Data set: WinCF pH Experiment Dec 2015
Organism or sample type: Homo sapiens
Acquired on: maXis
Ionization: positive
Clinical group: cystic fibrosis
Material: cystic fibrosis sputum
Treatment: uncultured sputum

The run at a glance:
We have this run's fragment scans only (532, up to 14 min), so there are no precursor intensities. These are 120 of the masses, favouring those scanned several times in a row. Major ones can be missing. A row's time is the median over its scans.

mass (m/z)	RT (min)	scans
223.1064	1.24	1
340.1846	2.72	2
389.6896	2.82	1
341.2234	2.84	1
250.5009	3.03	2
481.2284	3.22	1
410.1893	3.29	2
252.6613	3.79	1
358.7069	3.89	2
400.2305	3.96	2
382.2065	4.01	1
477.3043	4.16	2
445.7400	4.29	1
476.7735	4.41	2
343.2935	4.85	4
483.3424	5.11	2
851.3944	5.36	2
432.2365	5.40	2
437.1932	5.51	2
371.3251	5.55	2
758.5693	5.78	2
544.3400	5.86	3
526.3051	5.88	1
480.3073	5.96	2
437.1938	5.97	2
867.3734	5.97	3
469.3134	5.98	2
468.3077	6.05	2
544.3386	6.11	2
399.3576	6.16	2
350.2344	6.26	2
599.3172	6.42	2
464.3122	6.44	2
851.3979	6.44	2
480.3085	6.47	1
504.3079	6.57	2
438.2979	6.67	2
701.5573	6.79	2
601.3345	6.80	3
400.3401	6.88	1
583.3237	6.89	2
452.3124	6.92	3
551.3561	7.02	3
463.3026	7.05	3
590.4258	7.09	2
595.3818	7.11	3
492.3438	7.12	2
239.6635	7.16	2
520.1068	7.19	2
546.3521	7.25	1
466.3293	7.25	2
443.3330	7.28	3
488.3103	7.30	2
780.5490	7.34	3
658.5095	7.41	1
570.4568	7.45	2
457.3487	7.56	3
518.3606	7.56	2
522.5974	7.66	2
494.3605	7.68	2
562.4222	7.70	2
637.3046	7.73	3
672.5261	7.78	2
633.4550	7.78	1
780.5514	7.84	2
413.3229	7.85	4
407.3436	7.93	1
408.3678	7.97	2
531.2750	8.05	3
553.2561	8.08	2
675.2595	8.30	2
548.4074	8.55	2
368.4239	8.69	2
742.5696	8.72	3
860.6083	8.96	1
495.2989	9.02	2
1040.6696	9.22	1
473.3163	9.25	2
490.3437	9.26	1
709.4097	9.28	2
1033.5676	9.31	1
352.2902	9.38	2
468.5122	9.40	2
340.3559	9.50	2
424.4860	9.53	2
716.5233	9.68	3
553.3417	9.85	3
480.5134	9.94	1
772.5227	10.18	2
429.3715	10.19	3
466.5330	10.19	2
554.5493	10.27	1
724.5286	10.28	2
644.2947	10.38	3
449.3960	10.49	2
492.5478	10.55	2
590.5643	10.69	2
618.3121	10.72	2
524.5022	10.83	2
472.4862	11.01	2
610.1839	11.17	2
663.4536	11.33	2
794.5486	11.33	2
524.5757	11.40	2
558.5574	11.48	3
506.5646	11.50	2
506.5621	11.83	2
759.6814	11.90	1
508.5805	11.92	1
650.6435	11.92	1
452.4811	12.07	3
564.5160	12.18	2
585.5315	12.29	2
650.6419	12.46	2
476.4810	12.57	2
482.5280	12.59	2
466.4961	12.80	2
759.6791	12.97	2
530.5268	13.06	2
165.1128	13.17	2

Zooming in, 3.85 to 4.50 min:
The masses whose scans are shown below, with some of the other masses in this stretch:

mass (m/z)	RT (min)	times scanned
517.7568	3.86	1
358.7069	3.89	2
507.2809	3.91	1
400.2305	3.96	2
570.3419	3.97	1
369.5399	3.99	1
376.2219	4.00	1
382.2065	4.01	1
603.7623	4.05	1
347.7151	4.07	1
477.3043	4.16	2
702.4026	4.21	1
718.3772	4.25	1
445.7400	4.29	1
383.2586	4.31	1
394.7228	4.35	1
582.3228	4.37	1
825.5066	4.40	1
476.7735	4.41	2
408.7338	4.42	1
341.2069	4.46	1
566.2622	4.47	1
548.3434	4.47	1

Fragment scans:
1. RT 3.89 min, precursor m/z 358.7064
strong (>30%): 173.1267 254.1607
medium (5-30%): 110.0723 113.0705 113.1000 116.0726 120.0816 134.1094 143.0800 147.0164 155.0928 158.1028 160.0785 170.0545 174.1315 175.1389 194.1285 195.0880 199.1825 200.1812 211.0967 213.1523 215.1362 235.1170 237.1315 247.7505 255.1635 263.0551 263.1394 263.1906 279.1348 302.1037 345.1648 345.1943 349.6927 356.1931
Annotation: Low-mass fragments fit 113.0705 C5H9N2O+.

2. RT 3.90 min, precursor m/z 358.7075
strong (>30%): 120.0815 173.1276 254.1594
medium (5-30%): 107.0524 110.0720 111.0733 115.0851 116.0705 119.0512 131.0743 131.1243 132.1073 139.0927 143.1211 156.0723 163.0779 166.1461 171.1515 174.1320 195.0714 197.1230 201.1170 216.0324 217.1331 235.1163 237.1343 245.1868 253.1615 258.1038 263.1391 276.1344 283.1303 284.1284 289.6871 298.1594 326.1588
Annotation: Low-mass fragments fit 120.0815 C8H10N+, 116.0705 C5H10NO2+, 115.0851 C5H11N2O+. Commonly read as 120.0815 (phenylalanine immonium), though other structures fit.

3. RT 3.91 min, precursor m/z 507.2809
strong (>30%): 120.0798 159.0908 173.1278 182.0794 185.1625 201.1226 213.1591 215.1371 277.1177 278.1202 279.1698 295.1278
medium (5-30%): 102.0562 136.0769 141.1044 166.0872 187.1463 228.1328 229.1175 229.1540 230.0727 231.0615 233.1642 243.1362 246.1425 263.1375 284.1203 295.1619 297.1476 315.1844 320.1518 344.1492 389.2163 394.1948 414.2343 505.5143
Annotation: Low-mass fragments fit 159.0908 C10H11N2+, 120.0798 C8H10N+. Commonly read as 159.0908 (tryptophan immonium), 120.0798 (phenylalanine immonium), though other structures fit.

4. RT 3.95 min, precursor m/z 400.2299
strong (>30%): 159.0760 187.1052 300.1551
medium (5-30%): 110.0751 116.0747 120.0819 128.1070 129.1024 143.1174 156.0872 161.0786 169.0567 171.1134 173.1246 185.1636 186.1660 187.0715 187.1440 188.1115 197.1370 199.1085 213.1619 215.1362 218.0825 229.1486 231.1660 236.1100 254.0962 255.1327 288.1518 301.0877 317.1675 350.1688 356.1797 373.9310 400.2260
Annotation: Low-mass fragments fit 129.1024 C6H13N2O+, 128.1070 C7H14NO+.

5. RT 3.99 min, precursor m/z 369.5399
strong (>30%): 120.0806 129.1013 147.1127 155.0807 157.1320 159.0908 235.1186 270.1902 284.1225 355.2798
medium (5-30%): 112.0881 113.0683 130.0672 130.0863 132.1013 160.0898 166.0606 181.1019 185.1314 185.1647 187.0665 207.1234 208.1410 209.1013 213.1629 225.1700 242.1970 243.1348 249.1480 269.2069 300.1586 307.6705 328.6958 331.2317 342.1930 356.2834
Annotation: Low-mass fragments fit 159.0908 C10H11N2+, 130.0863 C6H12NO2+, 120.0806 C8H10N+. Commonly read as 159.0908 (tryptophan immonium), 120.0806 (phenylalanine immonium), though other structures fit.

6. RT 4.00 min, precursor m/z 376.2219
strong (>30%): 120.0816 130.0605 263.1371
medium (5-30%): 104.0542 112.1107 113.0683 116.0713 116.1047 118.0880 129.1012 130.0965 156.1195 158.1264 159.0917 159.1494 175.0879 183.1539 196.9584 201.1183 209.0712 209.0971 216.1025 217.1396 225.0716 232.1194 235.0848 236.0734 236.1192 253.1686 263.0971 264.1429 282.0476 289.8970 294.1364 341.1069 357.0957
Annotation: Low-mass fragments fit 159.1494 C8H19N2O+, 130.0965 C5H12N3O+, 116.0713 C5H10NO2+, 112.1107 C7H14N+.

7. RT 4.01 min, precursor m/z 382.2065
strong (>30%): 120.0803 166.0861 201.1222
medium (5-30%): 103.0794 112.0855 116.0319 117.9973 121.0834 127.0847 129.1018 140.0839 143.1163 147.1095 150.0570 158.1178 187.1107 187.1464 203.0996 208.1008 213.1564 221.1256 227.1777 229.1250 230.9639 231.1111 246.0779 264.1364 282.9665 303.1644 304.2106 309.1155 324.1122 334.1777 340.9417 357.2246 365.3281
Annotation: Low-mass fragments fit 158.1178 C8H16NO2+, 120.0803 C8H10N+. Commonly read as 120.0803 (phenylalanine immonium), though other structures fit.

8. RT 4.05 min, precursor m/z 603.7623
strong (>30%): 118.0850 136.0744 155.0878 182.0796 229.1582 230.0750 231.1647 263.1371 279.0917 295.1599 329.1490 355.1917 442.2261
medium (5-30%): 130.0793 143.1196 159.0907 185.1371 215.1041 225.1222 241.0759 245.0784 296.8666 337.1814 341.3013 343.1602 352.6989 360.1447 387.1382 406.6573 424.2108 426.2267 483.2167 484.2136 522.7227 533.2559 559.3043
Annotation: Low-mass fragments fit 159.0907 C10H11N2+, 118.0850 C5H12NO2+. Commonly read as 159.0907 (tryptophan immonium), though other structures fit.

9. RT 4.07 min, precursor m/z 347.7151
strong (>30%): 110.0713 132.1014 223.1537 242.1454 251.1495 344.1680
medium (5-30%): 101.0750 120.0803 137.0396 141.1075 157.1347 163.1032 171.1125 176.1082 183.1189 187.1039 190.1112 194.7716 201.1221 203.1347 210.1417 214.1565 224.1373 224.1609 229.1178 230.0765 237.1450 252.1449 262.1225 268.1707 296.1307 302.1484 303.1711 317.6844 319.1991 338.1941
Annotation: Low-mass fragments fit 120.0803 C8H10N+. Commonly read as 120.0803 (phenylalanine immonium), though other structures fit.

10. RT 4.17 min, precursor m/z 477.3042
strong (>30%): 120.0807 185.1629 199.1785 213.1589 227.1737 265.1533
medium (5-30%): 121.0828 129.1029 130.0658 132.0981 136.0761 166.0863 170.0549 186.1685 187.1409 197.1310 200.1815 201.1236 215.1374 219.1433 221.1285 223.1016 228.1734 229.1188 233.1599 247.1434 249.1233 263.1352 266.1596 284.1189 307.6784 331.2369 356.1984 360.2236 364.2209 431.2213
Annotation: Best ion formula, uncertain: C25H41N4O5+. Estimated probability 0.63.
Assigned peaks: 120.0807 = C8H10N+; 129.1029 = C6H13N2O+; 136.0761 = C8H10NO+; 166.0863 = C9H12NO2+; 170.0549 = C6H8N3O3+; 185.1629 = C10H21N2O+; 197.1310 = C15H17+; 199.1785 = C11H23N2O+; 201.1236 = C9H17N2O3+; 213.1589 = C11H21N2O2+; 215.1374 = C10H19N2O3+; 219.1433 = C8H19N4O3+; 221.1285 = C12H17N2O2+; 223.1016 = C6H15N4O5+; 227.1737 = C12H23N2O2+; 228.1734 = C16H22N+; 229.1188 = C10H17N2O4+; 233.1599 = C9H21N4O3+; 247.1434 = C14H19N2O2+; 249.1233 = C13H17N2O3+; 263.1352 = C9H19N4O5+; 265.1533 = C14H21N2O3+; 331.2369 = C20H31N2O2+ (C5H10N2O3 lost); 364.2209 = C19H30N3O4+ (C6H11NO lost)

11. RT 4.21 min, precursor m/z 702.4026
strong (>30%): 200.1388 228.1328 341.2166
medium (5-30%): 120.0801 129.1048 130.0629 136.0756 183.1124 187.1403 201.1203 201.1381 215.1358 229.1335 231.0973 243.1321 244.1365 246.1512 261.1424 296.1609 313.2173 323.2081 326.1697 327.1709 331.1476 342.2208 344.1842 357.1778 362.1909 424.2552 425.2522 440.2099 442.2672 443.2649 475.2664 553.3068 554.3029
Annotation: Likely formula C31H55N7O11 ([M+H]+, ion C31H56N7O11+). Estimated probability 0.85. Class: Carboxylic acids and derivatives.
Assigned peaks: 120.0801 = C8H10N+; 136.0756 = C8H10NO+; 183.1124 = C9H15N2O2+; 200.1388 = C9H18N3O2+; 201.1381 = C13H17N2+; 228.1328 = C10H18N3O3+; 243.1321 = C11H19N2O4+; 261.1424 = C11H21N2O5+; 442.2672 = C20H36N5O6+

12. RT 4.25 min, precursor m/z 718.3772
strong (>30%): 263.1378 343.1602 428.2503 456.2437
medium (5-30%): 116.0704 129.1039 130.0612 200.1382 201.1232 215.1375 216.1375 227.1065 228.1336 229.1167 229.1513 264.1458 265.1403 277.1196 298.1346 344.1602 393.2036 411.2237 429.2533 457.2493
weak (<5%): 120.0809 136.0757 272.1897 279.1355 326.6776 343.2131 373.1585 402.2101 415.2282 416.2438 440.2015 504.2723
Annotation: Likely formula C34H51N7O10 ([M+H]+, ion C34H52N7O10+). Estimated probability 0.90.
Assigned peaks: 116.0704 = C5H10NO2+; 120.0809 = C8H10N+; 130.0612 = C4H8N3O2+; 136.0757 = C8H10NO+; 200.1382 = C9H18N3O2+; 201.1232 = C9H17N2O3+; 215.1375 = C10H19N2O3+; 216.1375 = C14H18NO+; 227.1065 = C15H15O2+; 228.1336 = C10H18N3O3+; 229.1167 = C10H17N2O4+; 263.1378 = C14H19N2O3+; 456.2437 = C20H34N5O7+

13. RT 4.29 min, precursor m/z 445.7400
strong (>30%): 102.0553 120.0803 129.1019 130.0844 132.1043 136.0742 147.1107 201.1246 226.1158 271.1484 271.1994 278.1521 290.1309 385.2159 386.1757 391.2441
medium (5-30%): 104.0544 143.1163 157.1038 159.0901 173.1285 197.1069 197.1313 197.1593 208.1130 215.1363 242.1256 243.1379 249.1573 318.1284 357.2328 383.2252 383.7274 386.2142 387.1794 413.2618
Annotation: Low-mass fragments fit 120.0803 C8H10N+, 102.0553 C4H8NO2+. Commonly read as 120.0803 (phenylalanine immonium), though other structures fit.

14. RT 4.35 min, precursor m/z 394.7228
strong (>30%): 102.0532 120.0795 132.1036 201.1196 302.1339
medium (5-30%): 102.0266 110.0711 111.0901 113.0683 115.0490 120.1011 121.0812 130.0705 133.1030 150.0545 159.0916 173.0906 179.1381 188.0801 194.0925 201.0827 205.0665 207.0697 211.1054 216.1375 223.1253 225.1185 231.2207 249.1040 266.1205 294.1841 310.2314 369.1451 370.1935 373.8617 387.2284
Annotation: Low-mass fragments fit 120.1011 C5H14NO2+, 115.0490 C4H7N2O2+.

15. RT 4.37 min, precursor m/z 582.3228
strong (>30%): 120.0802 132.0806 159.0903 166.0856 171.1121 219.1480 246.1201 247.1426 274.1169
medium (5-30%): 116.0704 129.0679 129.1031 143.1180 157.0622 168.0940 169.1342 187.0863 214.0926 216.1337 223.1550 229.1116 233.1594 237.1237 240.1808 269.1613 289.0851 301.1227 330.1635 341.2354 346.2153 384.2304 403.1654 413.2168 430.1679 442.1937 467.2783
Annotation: Low-mass fragments fit 143.1180 C7H15N2O+, 132.0806 C9H10N+, 120.0802 C8H10N+, 116.0704 C5H10NO2+. Commonly read as 120.0802 (phenylalanine immonium), though other structures fit.

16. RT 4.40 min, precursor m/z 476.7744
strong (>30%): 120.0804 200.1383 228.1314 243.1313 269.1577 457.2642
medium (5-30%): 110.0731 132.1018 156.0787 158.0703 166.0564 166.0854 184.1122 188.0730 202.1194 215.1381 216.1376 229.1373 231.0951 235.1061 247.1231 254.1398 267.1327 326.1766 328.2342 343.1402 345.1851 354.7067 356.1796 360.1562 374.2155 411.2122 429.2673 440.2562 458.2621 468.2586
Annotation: Low-mass fragments fit 132.1018 C6H14NO2+, 120.0804 C8H10N+. Commonly read as 120.0804 (phenylalanine immonium), though other structures fit.

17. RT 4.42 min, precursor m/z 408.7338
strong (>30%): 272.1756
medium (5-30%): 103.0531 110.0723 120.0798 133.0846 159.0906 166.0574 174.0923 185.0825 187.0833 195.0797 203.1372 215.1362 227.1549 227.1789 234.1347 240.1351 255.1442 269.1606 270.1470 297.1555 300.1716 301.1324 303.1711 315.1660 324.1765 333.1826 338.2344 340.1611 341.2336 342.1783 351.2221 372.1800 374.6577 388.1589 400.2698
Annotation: Low-mass fragments fit 159.0906 C10H11N2+, 120.0798 C8H10N+. Commonly read as 159.0906 (tryptophan immonium), though other structures fit.

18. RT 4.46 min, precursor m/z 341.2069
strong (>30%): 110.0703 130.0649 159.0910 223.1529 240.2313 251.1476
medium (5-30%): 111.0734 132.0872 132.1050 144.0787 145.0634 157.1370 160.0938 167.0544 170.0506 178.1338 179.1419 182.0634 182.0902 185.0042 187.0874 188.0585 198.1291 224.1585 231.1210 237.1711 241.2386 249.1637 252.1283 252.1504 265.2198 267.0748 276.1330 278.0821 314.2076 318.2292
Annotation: Low-mass fragments fit 130.0649 C9H8N+, 110.0703 C5H8N3+. Commonly read as 130.0649 (indole methylene), 110.0703 (histidine immonium), though other structures fit.

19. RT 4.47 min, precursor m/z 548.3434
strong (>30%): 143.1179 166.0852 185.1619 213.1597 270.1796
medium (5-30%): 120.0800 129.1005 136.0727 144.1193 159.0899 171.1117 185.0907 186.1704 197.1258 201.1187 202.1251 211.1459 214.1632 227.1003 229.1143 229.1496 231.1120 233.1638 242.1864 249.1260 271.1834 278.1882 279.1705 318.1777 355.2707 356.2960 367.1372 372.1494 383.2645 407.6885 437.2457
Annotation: Likely formula C28H45N5O6 ([M+H]+, ion C28H46N5O6+). Estimated probability 0.94. Class: Polypeptides.
Assigned peaks: 120.0800 = C8H10N+; 143.1179 = C7H15N2O+; 166.0852 = C9H12NO2+; 171.1117 = C8H15N2O2+; 185.0907 = C8H13N2O3+; 186.1704 = C8H20N5+; 211.1459 = C16H19+; 213.1597 = C11H21N2O2+; 229.1143 = C5H17N4O6+; 231.1120 = C13H15N2O2+; 233.1638 = C14H21N2O+; 242.1864 = C12H24N3O2+; 249.1260 = C18H17O+; 270.1796 = C13H24N3O3+; 278.1882 = C20H24N+; 279.1705 = C15H23N2O3+; 356.2960 = C24H38NO+ (C4H8N4O5 lost); 383.2645 = C19H35N4O4+ (C9H11NO2 lost)

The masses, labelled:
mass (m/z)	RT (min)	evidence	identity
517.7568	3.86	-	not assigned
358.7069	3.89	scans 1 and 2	not assigned
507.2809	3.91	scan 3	not assigned
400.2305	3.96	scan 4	not assigned
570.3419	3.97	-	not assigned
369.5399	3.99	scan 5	not assigned
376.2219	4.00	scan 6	not assigned
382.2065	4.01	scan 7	not assigned
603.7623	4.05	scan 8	not assigned
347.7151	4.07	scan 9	not assigned
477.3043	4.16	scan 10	tentatively C25H41N4O5+
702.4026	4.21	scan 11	probably C31H55N7O11 [M+H]+
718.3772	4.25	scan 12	probably C34H51N7O10 [M+H]+
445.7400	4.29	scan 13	not assigned
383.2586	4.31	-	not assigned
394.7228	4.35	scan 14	not assigned
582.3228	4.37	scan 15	not assigned
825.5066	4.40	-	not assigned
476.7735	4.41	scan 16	not assigned
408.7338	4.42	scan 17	not assigned
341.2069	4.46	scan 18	not assigned
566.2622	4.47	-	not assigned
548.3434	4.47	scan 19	probably C28H45N5O6 [M+H]+